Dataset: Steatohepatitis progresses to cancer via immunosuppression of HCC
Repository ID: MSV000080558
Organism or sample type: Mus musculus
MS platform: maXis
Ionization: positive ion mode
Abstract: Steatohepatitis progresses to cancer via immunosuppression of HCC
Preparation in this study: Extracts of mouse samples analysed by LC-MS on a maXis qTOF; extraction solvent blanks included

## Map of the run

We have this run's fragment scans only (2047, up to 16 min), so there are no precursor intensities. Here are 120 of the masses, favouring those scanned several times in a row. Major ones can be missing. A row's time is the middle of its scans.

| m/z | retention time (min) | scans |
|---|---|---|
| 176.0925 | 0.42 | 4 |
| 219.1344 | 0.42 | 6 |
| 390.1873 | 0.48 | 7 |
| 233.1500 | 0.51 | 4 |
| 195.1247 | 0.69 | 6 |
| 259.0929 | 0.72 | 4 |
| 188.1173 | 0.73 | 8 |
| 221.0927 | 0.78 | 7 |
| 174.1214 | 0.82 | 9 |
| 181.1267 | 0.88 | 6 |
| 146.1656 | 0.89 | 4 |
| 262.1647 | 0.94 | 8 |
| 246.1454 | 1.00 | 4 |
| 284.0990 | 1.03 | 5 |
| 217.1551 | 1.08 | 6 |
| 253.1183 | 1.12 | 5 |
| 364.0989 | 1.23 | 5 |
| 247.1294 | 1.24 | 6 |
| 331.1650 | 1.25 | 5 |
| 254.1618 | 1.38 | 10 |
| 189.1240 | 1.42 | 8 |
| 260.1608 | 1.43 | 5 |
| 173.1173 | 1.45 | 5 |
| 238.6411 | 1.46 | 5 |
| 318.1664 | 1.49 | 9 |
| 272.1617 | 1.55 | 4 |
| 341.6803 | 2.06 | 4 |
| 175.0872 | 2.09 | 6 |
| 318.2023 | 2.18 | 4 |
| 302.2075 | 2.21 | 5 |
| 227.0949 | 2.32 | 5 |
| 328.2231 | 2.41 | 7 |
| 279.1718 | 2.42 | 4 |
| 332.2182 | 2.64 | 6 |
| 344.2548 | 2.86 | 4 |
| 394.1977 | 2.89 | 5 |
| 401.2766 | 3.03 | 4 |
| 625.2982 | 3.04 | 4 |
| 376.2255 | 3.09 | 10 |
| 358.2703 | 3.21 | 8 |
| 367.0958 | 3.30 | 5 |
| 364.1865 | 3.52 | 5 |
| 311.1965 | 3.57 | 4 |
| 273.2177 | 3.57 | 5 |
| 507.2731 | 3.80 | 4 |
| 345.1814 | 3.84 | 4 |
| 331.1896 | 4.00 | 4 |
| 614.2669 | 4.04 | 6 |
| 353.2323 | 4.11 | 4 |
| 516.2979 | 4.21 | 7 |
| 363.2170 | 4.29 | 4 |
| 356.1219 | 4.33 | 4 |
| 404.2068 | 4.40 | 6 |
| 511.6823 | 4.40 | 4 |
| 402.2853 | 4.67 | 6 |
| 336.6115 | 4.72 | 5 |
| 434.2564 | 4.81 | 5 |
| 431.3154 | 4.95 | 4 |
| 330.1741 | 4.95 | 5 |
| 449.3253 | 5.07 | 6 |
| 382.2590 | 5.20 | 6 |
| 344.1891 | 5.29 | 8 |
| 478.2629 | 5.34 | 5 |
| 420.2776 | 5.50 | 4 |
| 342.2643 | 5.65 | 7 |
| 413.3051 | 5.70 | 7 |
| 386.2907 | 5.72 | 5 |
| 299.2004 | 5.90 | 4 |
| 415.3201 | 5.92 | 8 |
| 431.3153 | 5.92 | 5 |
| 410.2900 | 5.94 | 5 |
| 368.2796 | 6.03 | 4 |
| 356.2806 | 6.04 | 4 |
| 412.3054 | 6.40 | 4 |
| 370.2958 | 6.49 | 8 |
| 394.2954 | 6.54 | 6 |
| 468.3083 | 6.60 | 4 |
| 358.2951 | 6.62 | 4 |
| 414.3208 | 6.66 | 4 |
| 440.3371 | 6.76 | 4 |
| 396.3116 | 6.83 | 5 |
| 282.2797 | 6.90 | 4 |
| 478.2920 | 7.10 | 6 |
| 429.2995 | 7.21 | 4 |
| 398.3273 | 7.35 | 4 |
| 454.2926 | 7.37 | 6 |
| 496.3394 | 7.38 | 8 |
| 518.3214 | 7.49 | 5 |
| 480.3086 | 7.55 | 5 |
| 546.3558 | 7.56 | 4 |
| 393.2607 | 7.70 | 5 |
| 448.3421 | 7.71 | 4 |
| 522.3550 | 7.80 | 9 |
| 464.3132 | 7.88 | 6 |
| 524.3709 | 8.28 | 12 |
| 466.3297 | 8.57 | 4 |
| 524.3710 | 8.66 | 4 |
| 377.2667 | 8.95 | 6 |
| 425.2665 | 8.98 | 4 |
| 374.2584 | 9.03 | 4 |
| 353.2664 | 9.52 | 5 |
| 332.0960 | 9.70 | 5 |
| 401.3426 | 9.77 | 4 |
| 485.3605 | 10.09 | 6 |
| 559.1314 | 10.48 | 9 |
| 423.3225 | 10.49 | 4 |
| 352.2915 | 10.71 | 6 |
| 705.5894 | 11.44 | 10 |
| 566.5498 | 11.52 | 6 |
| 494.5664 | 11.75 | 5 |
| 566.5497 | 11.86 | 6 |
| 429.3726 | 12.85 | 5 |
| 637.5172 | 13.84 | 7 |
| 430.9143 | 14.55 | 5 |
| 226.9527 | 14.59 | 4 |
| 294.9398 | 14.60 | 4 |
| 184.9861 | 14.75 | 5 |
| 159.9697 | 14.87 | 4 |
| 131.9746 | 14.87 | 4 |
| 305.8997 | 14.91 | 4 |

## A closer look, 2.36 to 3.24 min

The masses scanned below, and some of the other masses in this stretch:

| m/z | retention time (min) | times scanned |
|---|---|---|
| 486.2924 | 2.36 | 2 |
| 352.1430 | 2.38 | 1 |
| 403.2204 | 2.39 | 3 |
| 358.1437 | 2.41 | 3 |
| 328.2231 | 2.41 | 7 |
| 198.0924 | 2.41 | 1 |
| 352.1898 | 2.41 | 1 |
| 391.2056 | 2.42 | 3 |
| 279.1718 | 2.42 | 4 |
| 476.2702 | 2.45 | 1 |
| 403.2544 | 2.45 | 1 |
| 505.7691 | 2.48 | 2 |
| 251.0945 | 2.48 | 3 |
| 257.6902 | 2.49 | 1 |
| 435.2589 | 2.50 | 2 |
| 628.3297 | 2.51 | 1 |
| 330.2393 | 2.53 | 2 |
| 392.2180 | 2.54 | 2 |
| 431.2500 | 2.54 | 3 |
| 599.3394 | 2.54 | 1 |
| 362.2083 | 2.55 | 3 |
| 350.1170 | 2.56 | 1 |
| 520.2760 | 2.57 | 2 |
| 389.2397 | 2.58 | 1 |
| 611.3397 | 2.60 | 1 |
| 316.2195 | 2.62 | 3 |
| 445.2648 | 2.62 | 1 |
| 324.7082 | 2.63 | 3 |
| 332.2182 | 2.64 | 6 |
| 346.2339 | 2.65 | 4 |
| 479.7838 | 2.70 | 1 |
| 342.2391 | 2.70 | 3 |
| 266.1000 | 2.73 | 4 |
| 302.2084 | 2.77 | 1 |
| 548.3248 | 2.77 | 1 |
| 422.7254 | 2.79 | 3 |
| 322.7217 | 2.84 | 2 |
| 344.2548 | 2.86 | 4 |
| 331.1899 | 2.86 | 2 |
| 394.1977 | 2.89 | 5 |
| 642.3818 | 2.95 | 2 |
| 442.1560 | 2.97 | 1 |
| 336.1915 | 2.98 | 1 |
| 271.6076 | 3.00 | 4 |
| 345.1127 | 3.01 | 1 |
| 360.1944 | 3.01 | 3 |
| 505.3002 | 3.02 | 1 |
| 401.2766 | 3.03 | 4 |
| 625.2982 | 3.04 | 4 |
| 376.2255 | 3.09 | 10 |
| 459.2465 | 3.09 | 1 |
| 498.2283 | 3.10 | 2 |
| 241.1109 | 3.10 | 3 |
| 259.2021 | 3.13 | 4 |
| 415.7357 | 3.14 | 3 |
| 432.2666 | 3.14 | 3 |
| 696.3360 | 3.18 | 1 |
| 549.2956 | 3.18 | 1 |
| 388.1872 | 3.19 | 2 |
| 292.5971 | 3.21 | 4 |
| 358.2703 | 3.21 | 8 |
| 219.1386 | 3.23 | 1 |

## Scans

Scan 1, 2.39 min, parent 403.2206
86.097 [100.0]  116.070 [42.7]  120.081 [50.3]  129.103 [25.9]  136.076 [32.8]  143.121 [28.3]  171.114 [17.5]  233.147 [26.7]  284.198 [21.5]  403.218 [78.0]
Best ion formula, uncertain: C17H31N4O7+. The call may need more than this one scan. (p = 0.76).
Peaks: 403.218 = precursor | 284.198 = C14H26N3O3+ loss of C3H5NO4 | 233.147 = C10H21N2O4+ loss of C7H10N2O3 | 171.114 = C8H15N2O2+ | 136.076 = C8H10NO+ | 129.103 = C6H13N2O+ | 120.081 = C8H10N+ | 116.070 = C5H10NO2+ | 86.097 = C5H12N+

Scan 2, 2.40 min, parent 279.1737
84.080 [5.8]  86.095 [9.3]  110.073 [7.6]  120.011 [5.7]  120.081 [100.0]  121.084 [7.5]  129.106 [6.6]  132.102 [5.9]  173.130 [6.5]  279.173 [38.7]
Candidate ion formulas, none certain: C12H27N2O3S+ 0.22. Fragments with one fitting formula: 120.081 C8H10N+, 86.095 C5H12N+, 84.080 C5H10N+. Often a marker: 120.081 (phenylalanine immonium); isomers are possible.

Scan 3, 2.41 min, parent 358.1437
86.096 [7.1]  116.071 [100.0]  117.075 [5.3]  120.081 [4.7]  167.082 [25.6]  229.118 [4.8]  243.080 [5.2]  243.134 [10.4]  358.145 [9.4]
Likely formula C15H23N3O5S ([M+H]+, ion C15H24N3O5S+). (p = 0.89).
Peaks: 358.145 = precursor | 243.134 = C11H19N2O4+ loss of C4H5NOS | 243.080 = C10H15N2O3S+ loss of C5H9NO2 | 229.118 = C10H17N2O4+ loss of C5H7NOS | 167.082 = C8H11N2O2+ loss of C7H13NO3S | 120.081 = C8H10N+ | 116.071 = C5H10NO2+ | 86.096 = C5H12N+
Chance of each structure: CSCCC(NC(=O)C1CCC(=O)N1)C(=O)N1CCCC1C(=O)O as [M+H]+ (in silico), p=0.21 | Glu-Met-Pro, CSCCC(NC(=O)C(N)CCC(=O)O)C(=O)N1CCCC1C(=O)O as [M+H-H2O]+, p=0.05 | something else, p=0.74

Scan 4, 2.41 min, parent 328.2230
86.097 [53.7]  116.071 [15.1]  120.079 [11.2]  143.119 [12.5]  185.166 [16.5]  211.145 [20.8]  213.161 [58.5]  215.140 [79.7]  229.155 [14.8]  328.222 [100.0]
[M+H]+ of C16H29N3O4; a weak lead is Ile-Pro-Val, CCC(C)C(N)C(=O)N1CCCC1C(=O)NC(C(=O)O)C(C)C or something close to it. (p = 0.51).
Peaks: 328.222 = precursor | 229.155 = C11H21N2O3+ loss of C5H9NO | 215.140 = C10H19N2O3+ loss of C6H11NO | 213.161 = C11H21N2O2+ loss of C5H9NO2 | 211.145 = C11H19N2O2+ loss of C5H11NO2 | 185.166 = C10H21N2O+ loss of C6H9NO3 | 143.119 = C7H15N2O+ loss of C9H15NO3 | 120.079 = C8H10N+ | 116.071 = C5H10NO2+ | 86.097 = C5H12N+
Chance of each structure for C16H29N3O4 [M+H]+: Ile-Pro-Val, CCC(C)C(N)C(=O)N1CCCC1C(=O)NC(C(=O)O)C(C)C, p=0.14 | Leu-Pro-Val, CC(C)CC(N)C(=O)N1CCCC1C(=O)NC(C(=O)O)C(C)C, p=0.06 | Leu-Val-Pro, CC(C)CC(N)C(=O)NC(C(=O)N1CCCC1C(=O)O)C(C)C, p=0.03 | something else, p=0.77

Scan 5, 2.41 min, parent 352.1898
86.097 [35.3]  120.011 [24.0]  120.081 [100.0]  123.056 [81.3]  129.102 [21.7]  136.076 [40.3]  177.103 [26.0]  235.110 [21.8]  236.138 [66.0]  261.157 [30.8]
Best ion formula, uncertain: C17H26N3O5+. (p = 0.59).
Peaks: 236.138 = C12H18N3O2+ loss of C5H8O3 | 177.103 = C10H13N2O+ loss of C7H13NO4 | 136.076 = C8H10NO+ | 129.102 = C6H13N2O+ | 123.056 = C6H7N2O+ | 120.081 = C8H10N+ | 86.097 = C5H12N+

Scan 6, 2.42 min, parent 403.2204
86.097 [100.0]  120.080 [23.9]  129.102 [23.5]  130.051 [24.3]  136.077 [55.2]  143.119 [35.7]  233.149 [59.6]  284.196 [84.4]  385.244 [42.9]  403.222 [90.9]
Best ion formula, uncertain: C17H31N4O7+. The call may need more than this one scan. (p = 0.73).
Peaks: 403.222 = precursor | 284.196 = C14H26N3O3+ loss of C3H5NO4 | 233.149 = C10H21N2O4+ loss of C7H10N2O3 | 143.119 = C7H15N2O+ | 136.077 = C8H10NO+ | 130.051 = C5H8NO3+ | 129.102 = C6H13N2O+ | 120.080 = C8H10N+ | 86.097 = C5H12N+

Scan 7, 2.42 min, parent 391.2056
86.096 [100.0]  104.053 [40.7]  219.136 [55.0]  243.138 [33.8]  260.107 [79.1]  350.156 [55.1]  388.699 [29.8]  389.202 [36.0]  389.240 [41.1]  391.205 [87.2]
Fragments with one fitting formula: 86.096 C5H12N+. Often a marker: 86.096 (leucine or isoleucine immonium); isomers are possible.

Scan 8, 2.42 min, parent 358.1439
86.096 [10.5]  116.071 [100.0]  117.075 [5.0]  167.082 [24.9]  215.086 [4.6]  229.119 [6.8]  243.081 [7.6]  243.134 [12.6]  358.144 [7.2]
Likely formula C15H23N3O5S ([M+H]+, ion C15H24N3O5S+). (p = 0.89).
Peaks: 358.144 = precursor | 243.134 = C11H19N2O4+ loss of C4H5NOS | 243.081 = C10H15N2O3S+ loss of C5H9NO2 | 229.119 = C10H17N2O4+ loss of C5H7NOS | 215.086 = C9H15N2O2S+ loss of C6H9NO3 | 167.082 = C8H11N2O2+ loss of C7H13NO3S | 116.071 = C5H10NO2+ | 86.096 = C5H12N+
Chance of each structure: CSCCC(NC(=O)C1CCC(=O)N1)C(=O)N1CCCC1C(=O)O as [M+H]+ (in silico), p=0.21 | Glu-Met-Pro, CSCCC(NC(=O)C(N)CCC(=O)O)C(=O)N1CCCC1C(=O)O as [M+H-H2O]+, p=0.05 | something else, p=0.74

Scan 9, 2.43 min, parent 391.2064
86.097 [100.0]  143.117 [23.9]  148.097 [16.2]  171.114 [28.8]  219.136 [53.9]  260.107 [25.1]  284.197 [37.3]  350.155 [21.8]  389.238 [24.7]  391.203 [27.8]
Fragments with one fitting formula: 86.097 C5H12N+. Often a marker: 86.097 (leucine or isoleucine immonium); isomers are possible.

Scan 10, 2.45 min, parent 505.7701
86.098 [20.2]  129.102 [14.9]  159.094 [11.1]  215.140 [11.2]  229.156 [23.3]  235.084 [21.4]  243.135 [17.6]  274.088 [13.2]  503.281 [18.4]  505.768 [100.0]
Fragments with one fitting formula: 86.098 C5H12N+. Often a marker: 86.098 (leucine or isoleucine immonium); isomers are possible.

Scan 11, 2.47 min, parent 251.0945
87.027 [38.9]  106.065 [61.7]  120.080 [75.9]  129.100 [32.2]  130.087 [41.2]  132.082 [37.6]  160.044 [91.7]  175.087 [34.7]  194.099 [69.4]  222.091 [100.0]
Candidate ion formulas, none certain: C12H16N2O2P+ 0.15.

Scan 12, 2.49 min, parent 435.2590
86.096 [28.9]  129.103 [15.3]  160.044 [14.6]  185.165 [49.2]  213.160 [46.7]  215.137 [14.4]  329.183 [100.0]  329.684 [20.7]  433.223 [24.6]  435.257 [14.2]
Best ion formula, uncertain: C22H35N4O5+. This scan alone may not settle the call. (p = 0.66).
Peaks: 435.257 = precursor | 215.137 = C10H19N2O3+ | 213.160 = C11H21N2O2+ | 185.165 = C10H21N2O+ | 129.103 = C6H13N2O+ | 86.096 = C5H12N+

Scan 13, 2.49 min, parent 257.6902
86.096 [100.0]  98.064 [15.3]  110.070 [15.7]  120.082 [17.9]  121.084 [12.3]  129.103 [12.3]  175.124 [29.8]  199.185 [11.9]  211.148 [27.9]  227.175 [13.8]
Not annotated.

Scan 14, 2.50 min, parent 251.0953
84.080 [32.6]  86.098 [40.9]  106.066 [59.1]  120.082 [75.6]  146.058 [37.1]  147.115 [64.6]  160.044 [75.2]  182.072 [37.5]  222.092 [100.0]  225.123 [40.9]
Fragments with one fitting formula: 86.098 C5H12N+, 84.080 C5H10N+. Often a marker: 86.098 (leucine or isoleucine immonium), 84.080 (lysine or pipecolate immonium); isomers are possible.

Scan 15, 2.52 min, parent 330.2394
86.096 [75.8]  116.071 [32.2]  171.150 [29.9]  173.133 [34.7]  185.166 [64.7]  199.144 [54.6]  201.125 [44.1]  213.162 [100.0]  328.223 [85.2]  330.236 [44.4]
Likely formula C16H31N3O4 ([M+H]+, ion C16H32N3O4+). This scan alone may not settle the call. (p = 0.92).
Peaks: 330.236 = precursor | 213.162 = C11H21N2O2+ loss of C5H11NO2 | 201.125 = C14H17O+ | 199.144 = C10H19N2O2+ loss of C6H13NO2 | 185.166 = C10H21N2O+ loss of C6H11NO3 | 173.133 = C13H17+ | 171.150 = C9H19N2O+ loss of C7H13NO3 | 116.071 = C5H10NO2+ | 86.096 = C5H12N+
Chance of each structure for C16H31N3O4 [M+H]+: Ile-Val-Val, CCC(C)C(N)C(=O)NC(C(=O)NC(C(=O)O)C(C)C)C(C)C, p=0.07 | Leu-Val-Val, CC(C)CC(N)C(=O)NC(C(=O)NC(C(=O)O)C(C)C)C(C)C, p=0.05 | something else, p=0.88

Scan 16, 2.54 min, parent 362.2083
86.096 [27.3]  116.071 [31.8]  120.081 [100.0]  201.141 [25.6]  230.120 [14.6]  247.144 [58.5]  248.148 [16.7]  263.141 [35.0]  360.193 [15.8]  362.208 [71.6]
[M+H]+ of C19H27N3O4; a weak lead is Val-Phe-Pro, CC(C)C(N)C(=O)NC(Cc1ccccc1)C(=O)N1CCCC1C(=O)O or something close to it. (p = 0.51). Class: Carboxylic acids and derivatives.
Peaks: 362.208 = precursor | 247.144 = C14H19N2O2+ loss of C5H9NO2 | 201.141 = C13H17N2+ loss of C6H11NO4 | 120.081 = C8H10N+ | 116.071 = C5H10NO2+ | 86.096 = C5H12N+

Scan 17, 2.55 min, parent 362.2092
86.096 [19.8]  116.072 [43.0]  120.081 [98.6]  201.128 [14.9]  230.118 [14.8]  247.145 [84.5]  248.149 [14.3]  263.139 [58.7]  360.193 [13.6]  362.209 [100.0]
[M+H]+ of C19H27N3O4; a weak lead is Val-Phe-Pro, CC(C)C(N)C(=O)NC(Cc1ccccc1)C(=O)N1CCCC1C(=O)O or something close to it. (p = 0.51).
Peaks: 362.209 = precursor | 263.139 = C14H19N2O3+ loss of C5H9NO | 247.145 = C14H19N2O2+ loss of C5H9NO2 | 230.118 = C14H16NO2+ loss of C5H12N2O2 | 201.128 = C14H17O+ loss of C5H11N3O3 | 120.081 = C8H10N+ | 116.072 = C5H10NO2+ | 86.096 = C5H12N+

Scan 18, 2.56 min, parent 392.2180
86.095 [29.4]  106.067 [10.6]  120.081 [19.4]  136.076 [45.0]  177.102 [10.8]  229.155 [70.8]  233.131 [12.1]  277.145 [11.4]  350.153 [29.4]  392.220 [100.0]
[M+H]+ of C20H29N3O5; a weak lead is Tyr-Pro-Ile, CCC(C)C(NC(=O)C1CCCN1C(=O)C(N)Cc1ccc(O)cc1)C(=O)O or something close to it. (p = 0.50).
Peaks: 392.220 = precursor | 277.145 = C16H21O4+ loss of C4H9N3O | 233.131 = C18H17+ | 229.155 = C11H21N2O3+ loss of C9H9NO2 | 177.102 = C10H13N2O+ | 136.076 = C8H10NO+ | 120.081 = C8H10N+ | 106.067 = C7H8N+ | 86.095 = C5H12N+
Chance of each structure for C20H29N3O5 [M+H]+: Tyr-Pro-Ile, CCC(C)C(NC(=O)C1CCCN1C(=O)C(N)Cc1ccc(O)cc1)C(=O)O, p=0.07 | Tyr-Pro-Leu, CC(C)CC(NC(=O)C1CCCN1C(=O)C(N)Cc1ccc(O)cc1)C(=O)O, p=0.04 | something else, p=0.89

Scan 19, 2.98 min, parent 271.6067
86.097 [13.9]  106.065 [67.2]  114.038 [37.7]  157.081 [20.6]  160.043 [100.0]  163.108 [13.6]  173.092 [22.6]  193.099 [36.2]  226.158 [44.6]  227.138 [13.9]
No annotation.

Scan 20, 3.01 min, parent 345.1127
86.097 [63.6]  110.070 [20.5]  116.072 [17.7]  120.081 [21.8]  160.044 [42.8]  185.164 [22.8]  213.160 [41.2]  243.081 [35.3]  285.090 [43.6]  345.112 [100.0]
Best ion formula, uncertain: C14H21N2O6S+. (p = 0.56).
Peaks: 345.112 = precursor | 285.090 = C12H17N2O4S+ loss of C2H4O2 | 243.081 = C10H15N2O3S+ loss of C4H6O3 | 213.160 = C11H21N2O2+ loss of C3O4S | 160.044 = C6H10NO2S+ loss of C8H11NO4 | 120.081 = C8H10N+ | 116.072 = C5H10NO2+ | 86.097 = C5H12N+

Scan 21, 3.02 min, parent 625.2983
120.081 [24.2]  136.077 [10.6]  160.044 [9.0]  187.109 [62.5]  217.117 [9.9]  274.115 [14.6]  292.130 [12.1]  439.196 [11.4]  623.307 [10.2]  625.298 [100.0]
Best ion formula, uncertain: C31H41N6O8+. This scan alone may not settle the call. (p = 0.71).
Peaks: 625.298 = precursor | 187.109 = C8H15N2O3+ | 136.077 = C8H10NO+ | 120.081 = C8H10N+

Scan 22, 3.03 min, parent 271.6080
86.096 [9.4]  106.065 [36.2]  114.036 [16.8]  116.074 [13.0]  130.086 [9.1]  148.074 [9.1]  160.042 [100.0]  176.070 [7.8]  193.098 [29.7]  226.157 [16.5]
Not annotated.

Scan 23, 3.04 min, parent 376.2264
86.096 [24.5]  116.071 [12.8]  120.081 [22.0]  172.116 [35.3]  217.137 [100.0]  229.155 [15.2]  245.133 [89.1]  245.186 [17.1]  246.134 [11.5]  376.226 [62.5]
Likely formula C20H29N3O4 ([M+H]+, ion C20H30N3O4+). This scan alone may not settle the call. (p = 0.76).
Peaks: 376.226 = precursor | 245.186 = C12H25N2O3+ loss of C8H5NO | 245.133 = C19H17+ | 229.155 = C11H21N2O3+ loss of C9H9NO | 120.081 = C8H10N+ | 116.071 = C5H10NO2+ | 86.096 = C5H12N+
Chance of each structure for C20H29N3O4 [M+H]+: Phe-Pro-Ile, CCC(C)C(NC(=O)C1CCCN1C(=O)C(N)Cc1ccccc1)C(=O)O, p=0.31 | something else, p=0.69

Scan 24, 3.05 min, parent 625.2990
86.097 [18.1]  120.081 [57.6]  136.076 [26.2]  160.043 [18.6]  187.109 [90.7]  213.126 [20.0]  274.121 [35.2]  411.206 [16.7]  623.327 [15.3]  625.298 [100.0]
Best ion formula, uncertain: C31H41N6O8+. This scan alone may not settle the call. (p = 0.70).
Peaks: 625.298 = precursor | 187.109 = C8H15N2O3+ | 136.076 = C8H10NO+ | 120.081 = C8H10N+ | 86.097 = C5H12N+

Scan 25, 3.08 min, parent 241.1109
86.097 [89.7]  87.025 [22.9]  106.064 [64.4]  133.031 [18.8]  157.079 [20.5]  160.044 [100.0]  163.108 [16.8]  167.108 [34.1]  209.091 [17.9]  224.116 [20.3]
Fragments with one fitting formula: 86.097 C5H12N+. Often a marker: 86.097 (leucine or isoleucine immonium); isomers are possible.

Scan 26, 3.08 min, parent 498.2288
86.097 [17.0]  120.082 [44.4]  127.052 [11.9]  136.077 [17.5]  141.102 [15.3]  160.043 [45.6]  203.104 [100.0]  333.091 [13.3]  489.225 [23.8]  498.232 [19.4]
Fragments with one fitting formula: 86.097 C5H12N+. Often a marker: 86.097 (leucine or isoleucine immonium); isomers are possible.

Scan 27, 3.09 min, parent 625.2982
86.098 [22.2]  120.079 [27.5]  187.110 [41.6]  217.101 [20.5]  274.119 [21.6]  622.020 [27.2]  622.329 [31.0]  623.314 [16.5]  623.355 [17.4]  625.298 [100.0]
Best ion formula, uncertain: C31H41N6O8+. This scan alone may not settle the call. (p = 0.73).
Peaks: 625.298 = precursor | 274.119 = C14H16N3O3+ | 217.101 = C17H13+ | 120.079 = C8H10N+ | 86.098 = C5H12N+

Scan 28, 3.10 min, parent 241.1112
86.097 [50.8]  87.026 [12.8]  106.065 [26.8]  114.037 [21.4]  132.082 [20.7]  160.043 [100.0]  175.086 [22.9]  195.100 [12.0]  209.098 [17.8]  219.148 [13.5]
Candidate ion formulas, none certain: C10H17N4OS+ 0.09. Fragments with one fitting formula: 86.097 C5H12N+. Often a marker: 86.097 (leucine or isoleucine immonium); isomers are possible.

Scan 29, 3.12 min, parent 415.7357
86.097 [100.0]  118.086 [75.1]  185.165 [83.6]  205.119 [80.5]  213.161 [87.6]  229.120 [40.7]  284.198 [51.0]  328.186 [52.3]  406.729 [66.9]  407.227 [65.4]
Fragments with one fitting formula: 118.086 C5H12NO2+, 86.097 C5H12N+. Often a marker: 86.097 (leucine or isoleucine immonium); isomers are possible.

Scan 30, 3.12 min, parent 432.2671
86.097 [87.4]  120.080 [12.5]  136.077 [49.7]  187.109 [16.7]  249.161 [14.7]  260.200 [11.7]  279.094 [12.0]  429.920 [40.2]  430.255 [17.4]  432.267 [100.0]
Fragments with one fitting formula: 86.097 C5H12N+. Often a marker: 86.097 (leucine or isoleucine immonium); isomers are possible.

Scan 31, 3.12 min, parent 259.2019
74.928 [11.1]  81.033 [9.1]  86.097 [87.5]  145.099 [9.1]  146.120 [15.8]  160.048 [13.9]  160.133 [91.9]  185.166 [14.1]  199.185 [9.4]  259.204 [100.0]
Likely formula C13H26N2O3 ([M+H]+, ion C13H27N2O3+). (p = 0.83).
Peaks: 259.204 = precursor | 185.166 = C10H21N2O+ loss of C3H6O2 | 160.133 = C8H18NO2+ loss of C5H9NO | 86.097 = C5H12N+ loss of C8H15NO3 | 81.033 = C5H5O+

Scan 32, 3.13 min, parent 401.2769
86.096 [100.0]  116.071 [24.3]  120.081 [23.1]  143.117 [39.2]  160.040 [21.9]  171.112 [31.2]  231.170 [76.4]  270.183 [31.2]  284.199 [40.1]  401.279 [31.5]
Likely formula C19H36N4O5 ([M+H]+, ion C19H37N4O5+). This scan alone may not settle the call. (p = 0.92).
Peaks: 401.279 = precursor | 284.199 = C14H26N3O3+ loss of C5H11NO2 | 231.170 = C11H23N2O3+ loss of C8H14N2O2 | 171.112 = C8H15N2O2+ | 160.040 = C9H6NO2+ | 143.117 = C7H15N2O+ | 120.081 = C8H10N+ | 116.071 = C5H10NO2+ | 86.096 = C5H12N+

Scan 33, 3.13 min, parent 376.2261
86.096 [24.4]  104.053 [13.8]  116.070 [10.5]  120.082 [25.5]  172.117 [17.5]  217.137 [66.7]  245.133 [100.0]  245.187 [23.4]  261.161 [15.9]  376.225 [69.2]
Likely formula C20H29N3O4 ([M+H]+, ion C20H30N3O4+). This scan alone may not settle the call. (p = 0.76).
Peaks: 376.225 = precursor | 261.161 = C15H21N2O2+ loss of C5H9NO2 | 245.187 = C12H25N2O3+ loss of C8H5NO | 245.133 = C19H17+ | 120.082 = C8H10N+ | 116.070 = C5H10NO2+ | 86.096 = C5H12N+
Chance of each structure for C20H29N3O4 [M+H]+: Phe-Pro-Ile, CCC(C)C(NC(=O)C1CCCN1C(=O)C(N)Cc1ccccc1)C(=O)O, p=0.17 | Leu-Phe-Pro, CC(C)CC(N)C(=O)NC(Cc1ccccc1)C(=O)N1CCCC1C(=O)O, p=0.04 | Ile-Phe-Pro, CCC(C)C(N)C(=O)NC(Cc1ccccc1)C(=O)N1CCCC1C(=O)O, p=0.03 | something else, p=0.76

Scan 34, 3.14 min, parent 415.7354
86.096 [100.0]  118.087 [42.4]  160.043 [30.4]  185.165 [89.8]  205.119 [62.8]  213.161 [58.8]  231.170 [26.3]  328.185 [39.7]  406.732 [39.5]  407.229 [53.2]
Fragments with one fitting formula: 118.087 C5H12NO2+, 86.096 C5H12N+. Often a marker: 86.096 (leucine or isoleucine immonium); isomers are possible.

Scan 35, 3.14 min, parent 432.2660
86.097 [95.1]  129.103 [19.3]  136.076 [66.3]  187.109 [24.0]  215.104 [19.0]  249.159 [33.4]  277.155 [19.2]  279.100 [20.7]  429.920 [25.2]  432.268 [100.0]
Candidate ion formulas, none certain: C27H34N3O2+ 0.11. Fragments with one fitting formula: 86.097 C5H12N+. Often a marker: 86.097 (leucine or isoleucine immonium); isomers are possible.

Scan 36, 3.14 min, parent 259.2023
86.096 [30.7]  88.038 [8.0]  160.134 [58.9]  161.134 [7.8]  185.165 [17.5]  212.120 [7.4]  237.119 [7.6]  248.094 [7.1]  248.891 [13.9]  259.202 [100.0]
Likely formula C13H26N2O3 ([M+H]+, ion C13H27N2O3+). This scan alone may not settle the call. (p = 0.85).
Peaks: 259.202 = precursor | 185.165 = C10H21N2O+ loss of C3H6O2 | 160.134 = C8H18NO2+ loss of C5H9NO | 88.038 = C3H6NO2+ loss of C10H21NO | 86.096 = C5H12N+ loss of C8H15NO3

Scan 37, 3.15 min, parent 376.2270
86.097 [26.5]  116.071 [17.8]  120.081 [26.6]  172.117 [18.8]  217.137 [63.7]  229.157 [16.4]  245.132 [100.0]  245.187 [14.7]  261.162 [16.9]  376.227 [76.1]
Likely formula C20H29N3O4 ([M+H]+, ion C20H30N3O4+). This scan alone may not settle the call. (p = 0.75).
Peaks: 376.227 = precursor | 261.162 = C15H21N2O2+ loss of C5H9NO2 | 245.187 = C12H25N2O3+ loss of C8H5NO | 245.132 = C19H17+ | 120.081 = C8H10N+ | 116.071 = C5H10NO2+ | 86.097 = C5H12N+
Chance of each structure for C20H29N3O4 [M+H]+: Phe-Pro-Ile, CCC(C)C(NC(=O)C1CCCN1C(=O)C(N)Cc1ccccc1)C(=O)O, p=0.17 | Leu-Phe-Pro, CC(C)CC(N)C(=O)NC(Cc1ccccc1)C(=O)N1CCCC1C(=O)O, p=0.04 | Ile-Phe-Pro, CCC(C)C(N)C(=O)NC(Cc1ccccc1)C(=O)N1CCCC1C(=O)O, p=0.03 | something else, p=0.76

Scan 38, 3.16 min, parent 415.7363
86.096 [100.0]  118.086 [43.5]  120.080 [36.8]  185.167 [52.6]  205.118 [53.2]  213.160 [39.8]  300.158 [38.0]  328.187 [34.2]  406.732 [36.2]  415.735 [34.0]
Fragments with one fitting formula: 118.086 C5H12NO2+, 86.096 C5H12N+. Often a marker: 86.096 (leucine or isoleucine immonium); isomers are possible.

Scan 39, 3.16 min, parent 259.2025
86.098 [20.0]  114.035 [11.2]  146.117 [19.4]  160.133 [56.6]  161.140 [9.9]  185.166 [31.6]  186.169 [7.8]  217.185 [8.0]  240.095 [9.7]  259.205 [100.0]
Unknown.

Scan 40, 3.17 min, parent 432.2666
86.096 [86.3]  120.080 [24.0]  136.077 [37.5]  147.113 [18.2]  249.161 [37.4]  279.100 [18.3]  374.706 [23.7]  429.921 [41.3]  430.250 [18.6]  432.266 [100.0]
Fragments with one fitting formula: 86.096 C5H12N+. Often a marker: 86.096 (leucine or isoleucine immonium); isomers are possible.

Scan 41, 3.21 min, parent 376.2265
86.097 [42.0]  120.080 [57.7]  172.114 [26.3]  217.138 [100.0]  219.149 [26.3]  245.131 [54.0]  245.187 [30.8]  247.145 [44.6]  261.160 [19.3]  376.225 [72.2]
Likely formula C20H29N3O4 ([M+H]+, ion C20H30N3O4+). This scan alone may not settle the call. (p = 0.74).
Peaks: 376.225 = precursor | 261.160 = C15H21N2O2+ loss of C5H9NO2 | 247.145 = C14H19N2O2+ loss of C6H11NO2 | 245.131 = C19H17+ | 219.149 = C13H19N2O+ loss of C7H11NO3 | 120.080 = C8H10N+ | 86.097 = C5H12N+
Chance of each structure for C20H29N3O4 [M+H]+: Phe-Pro-Ile, CCC(C)C(NC(=O)C1CCCN1C(=O)C(N)Cc1ccccc1)C(=O)O, p=0.25 | Pro-Phe-Ile, CCC(C)C(NC(=O)C(Cc1ccccc1)NC(=O)C1CCCN1)C(=O)O, p=0.04 | something else, p=0.71

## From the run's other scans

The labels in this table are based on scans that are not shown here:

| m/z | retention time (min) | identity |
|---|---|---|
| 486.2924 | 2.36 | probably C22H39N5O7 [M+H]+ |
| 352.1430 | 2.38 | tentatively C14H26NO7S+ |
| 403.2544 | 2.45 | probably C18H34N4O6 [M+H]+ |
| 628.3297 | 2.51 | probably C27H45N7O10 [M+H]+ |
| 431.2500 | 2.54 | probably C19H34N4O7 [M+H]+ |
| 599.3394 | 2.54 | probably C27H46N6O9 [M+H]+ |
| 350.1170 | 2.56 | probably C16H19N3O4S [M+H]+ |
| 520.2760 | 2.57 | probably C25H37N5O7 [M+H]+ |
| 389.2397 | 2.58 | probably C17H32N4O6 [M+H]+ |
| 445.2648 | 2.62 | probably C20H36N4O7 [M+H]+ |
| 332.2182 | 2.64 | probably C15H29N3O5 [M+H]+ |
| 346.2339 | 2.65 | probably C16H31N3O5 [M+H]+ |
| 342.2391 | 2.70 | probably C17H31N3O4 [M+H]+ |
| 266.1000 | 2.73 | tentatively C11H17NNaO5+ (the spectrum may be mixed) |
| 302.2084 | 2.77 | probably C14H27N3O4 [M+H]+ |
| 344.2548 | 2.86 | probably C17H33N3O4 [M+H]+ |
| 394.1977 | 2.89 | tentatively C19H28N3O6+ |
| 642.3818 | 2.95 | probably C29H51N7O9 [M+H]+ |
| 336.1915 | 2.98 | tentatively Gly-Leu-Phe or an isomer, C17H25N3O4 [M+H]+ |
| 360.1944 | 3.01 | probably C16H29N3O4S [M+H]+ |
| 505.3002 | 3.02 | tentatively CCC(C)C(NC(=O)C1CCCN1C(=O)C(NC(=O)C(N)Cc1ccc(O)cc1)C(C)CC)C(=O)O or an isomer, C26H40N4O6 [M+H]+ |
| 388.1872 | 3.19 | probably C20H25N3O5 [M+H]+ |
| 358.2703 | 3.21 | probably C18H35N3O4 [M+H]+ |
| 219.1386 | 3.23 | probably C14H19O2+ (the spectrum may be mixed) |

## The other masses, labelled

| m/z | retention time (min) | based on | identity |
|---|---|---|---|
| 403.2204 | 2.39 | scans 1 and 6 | tentatively C17H31N4O7+ |
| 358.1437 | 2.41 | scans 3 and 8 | probably C15H23N3O5S [M+H]+ |
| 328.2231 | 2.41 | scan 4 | tentatively Ile-Pro-Val or an isomer, C16H29N3O4 [M+H]+ |
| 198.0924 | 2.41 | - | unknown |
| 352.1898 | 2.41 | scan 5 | tentatively C17H26N3O5+ |
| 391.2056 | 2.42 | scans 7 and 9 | unknown |
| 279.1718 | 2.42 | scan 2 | unknown |
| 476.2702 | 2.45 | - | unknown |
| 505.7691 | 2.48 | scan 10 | unknown |
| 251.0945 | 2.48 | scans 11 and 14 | unknown |
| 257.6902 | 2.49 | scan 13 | unknown |
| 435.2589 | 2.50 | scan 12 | tentatively C22H35N4O5+ |
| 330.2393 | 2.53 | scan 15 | probably C16H31N3O4 [M+H]+ |
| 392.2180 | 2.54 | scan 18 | tentatively Tyr-Pro-Ile or an isomer, C20H29N3O5 [M+H]+ |
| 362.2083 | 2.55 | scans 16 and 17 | tentatively Val-Phe-Pro or an isomer, C19H27N3O4 [M+H]+ |
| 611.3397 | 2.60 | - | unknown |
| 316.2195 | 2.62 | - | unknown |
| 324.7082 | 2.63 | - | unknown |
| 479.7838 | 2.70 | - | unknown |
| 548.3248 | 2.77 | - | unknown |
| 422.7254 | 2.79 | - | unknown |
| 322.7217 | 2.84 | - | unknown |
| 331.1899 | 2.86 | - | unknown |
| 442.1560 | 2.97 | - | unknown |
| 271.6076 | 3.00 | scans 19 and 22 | unknown |
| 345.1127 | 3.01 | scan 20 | tentatively C14H21N2O6S+ |
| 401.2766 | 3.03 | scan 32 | probably C19H36N4O5 [M+H]+ |
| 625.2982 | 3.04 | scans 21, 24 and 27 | tentatively C31H41N6O8+ |
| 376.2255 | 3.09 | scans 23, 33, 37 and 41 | probably C20H29N3O4 [M+H]+ |
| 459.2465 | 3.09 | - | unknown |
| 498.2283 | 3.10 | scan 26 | unknown |
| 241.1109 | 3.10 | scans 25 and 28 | unknown |
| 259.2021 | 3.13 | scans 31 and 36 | probably C13H26N2O3 [M+H]+ |
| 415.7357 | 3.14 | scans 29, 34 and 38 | unknown |
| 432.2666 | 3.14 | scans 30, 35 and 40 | unknown |
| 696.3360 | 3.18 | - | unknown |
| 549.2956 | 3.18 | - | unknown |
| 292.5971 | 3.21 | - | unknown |